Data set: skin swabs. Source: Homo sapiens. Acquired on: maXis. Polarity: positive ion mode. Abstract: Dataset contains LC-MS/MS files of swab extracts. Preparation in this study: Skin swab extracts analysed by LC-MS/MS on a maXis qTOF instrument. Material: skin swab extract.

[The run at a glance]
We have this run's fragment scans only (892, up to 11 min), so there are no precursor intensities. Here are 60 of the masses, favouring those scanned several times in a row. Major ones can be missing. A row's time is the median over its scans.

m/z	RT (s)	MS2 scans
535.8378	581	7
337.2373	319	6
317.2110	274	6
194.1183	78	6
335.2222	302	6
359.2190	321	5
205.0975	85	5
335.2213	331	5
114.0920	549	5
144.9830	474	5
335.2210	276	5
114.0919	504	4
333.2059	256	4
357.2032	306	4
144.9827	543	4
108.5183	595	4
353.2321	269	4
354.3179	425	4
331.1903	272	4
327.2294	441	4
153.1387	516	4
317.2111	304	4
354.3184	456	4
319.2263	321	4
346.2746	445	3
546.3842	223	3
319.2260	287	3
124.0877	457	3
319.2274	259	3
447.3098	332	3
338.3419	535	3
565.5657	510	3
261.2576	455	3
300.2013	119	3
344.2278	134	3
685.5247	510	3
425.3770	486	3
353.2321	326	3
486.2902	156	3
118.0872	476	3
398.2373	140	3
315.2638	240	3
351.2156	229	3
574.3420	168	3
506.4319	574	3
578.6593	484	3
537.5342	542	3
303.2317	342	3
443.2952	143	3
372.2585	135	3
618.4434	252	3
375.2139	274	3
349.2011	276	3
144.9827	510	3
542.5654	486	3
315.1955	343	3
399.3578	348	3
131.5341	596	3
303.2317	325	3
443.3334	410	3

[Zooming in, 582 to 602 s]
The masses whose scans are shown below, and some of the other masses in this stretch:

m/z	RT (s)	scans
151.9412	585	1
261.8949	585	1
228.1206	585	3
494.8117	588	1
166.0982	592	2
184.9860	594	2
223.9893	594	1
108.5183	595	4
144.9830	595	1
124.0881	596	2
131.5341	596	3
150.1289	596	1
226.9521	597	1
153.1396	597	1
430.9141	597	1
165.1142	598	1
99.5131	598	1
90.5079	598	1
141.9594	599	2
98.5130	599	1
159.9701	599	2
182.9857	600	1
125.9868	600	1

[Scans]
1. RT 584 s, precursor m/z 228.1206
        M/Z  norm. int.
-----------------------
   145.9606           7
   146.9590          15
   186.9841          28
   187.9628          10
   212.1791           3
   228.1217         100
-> Ion formula C9H19NNaO4+; adduct and structure open. This ion alone may not settle the call.

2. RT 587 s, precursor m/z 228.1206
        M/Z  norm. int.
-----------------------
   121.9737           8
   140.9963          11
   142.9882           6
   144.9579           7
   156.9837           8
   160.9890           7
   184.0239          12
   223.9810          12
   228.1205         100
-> Ion formula C9H19NNaO4+; adduct and structure open. This ion alone may not settle the call.

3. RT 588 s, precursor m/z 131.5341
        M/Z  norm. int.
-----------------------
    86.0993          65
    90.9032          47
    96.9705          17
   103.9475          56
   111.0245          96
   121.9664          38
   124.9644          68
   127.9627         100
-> Likely inorganic or metal-containing ion. A better scan would help confirm this.

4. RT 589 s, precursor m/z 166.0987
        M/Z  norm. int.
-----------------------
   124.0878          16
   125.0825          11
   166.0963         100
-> C8H12N3O+; most likely C8H11N3O as [M+H]+. No structure assigned. A better scan would help confirm this.
Possible structures for C8H11N3O [M+H]+ (probability):
N-(4,6-dimethylpyrimidin-2-yl)acetamide, CC(=O)Nc1nc(C)cc(C)n1 0.28
N-(2,4-diaminophenyl)acetamide, CC(=O)Nc1ccc(N)cc1N 0.04
not listed 0.68
Fragment ions:
166.0963 C8H12N3O+ (precursor)
124.0878 C6H10N3+ (loss of C2H2O)

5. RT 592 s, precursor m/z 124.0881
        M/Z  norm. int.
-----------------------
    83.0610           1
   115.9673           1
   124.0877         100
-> Ion formula C6H10N3+; adduct and structure open. A better scan would help confirm this.
Fragment ions:
124.0877 C6H10N3+ (precursor)
83.0610 C4H7N2+ (loss of C2H3N)

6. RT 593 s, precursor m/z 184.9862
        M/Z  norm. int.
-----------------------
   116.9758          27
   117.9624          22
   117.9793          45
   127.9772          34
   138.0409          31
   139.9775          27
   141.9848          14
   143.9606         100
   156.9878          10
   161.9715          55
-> Likely inorganic or metal-containing ion. A better scan would help confirm this.

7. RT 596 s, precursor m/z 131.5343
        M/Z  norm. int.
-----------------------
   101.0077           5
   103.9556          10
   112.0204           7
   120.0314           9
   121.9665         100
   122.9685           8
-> Likely inorganic or metal-containing ion.

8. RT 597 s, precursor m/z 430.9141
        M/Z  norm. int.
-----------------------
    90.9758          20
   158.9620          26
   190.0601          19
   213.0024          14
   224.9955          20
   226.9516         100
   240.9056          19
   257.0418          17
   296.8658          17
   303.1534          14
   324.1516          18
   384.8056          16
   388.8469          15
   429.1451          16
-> Likely salt cluster ion. A better scan would help confirm this.

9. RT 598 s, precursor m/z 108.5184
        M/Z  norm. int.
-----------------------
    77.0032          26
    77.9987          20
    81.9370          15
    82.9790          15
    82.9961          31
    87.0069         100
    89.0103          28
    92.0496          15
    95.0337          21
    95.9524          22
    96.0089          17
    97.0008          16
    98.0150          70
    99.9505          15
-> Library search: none. No confident formula.

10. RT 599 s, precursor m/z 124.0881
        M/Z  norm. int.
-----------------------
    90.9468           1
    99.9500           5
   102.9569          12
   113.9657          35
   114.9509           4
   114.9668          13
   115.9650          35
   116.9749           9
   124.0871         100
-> Tentative composition C6H10N3+. A better scan would help confirm this.

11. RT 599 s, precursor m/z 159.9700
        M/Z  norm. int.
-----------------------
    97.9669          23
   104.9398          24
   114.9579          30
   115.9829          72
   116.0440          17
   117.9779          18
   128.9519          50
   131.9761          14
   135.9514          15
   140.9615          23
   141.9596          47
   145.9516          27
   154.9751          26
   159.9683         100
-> Likely inorganic or metal-containing ion. A better scan would help confirm this.

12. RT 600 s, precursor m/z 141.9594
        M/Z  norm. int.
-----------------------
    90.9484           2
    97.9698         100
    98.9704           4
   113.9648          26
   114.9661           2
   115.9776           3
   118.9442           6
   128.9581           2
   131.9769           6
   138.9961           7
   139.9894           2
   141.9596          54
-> Likely inorganic or metal-containing ion.

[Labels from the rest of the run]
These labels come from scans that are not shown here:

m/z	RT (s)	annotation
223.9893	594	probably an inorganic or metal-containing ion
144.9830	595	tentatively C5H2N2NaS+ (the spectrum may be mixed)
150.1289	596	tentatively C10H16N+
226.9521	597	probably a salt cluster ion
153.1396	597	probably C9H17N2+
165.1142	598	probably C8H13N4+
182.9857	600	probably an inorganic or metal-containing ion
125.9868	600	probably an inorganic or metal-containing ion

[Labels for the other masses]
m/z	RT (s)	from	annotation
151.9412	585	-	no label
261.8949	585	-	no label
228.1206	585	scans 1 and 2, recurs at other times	probably C9H19NNaO4+ (perhaps background, or a peak's tail)
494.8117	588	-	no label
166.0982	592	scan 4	probably C8H11N3O [M+H]+
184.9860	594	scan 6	probably an inorganic or metal-containing ion
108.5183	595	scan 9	no label
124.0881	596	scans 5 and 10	probably C6H10N3+
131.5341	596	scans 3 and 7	probably an inorganic or metal-containing ion
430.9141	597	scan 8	probably a salt cluster ion
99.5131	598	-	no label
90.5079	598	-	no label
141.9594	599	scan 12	probably an inorganic or metal-containing ion
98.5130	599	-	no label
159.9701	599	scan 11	probably an inorganic or metal-containing ion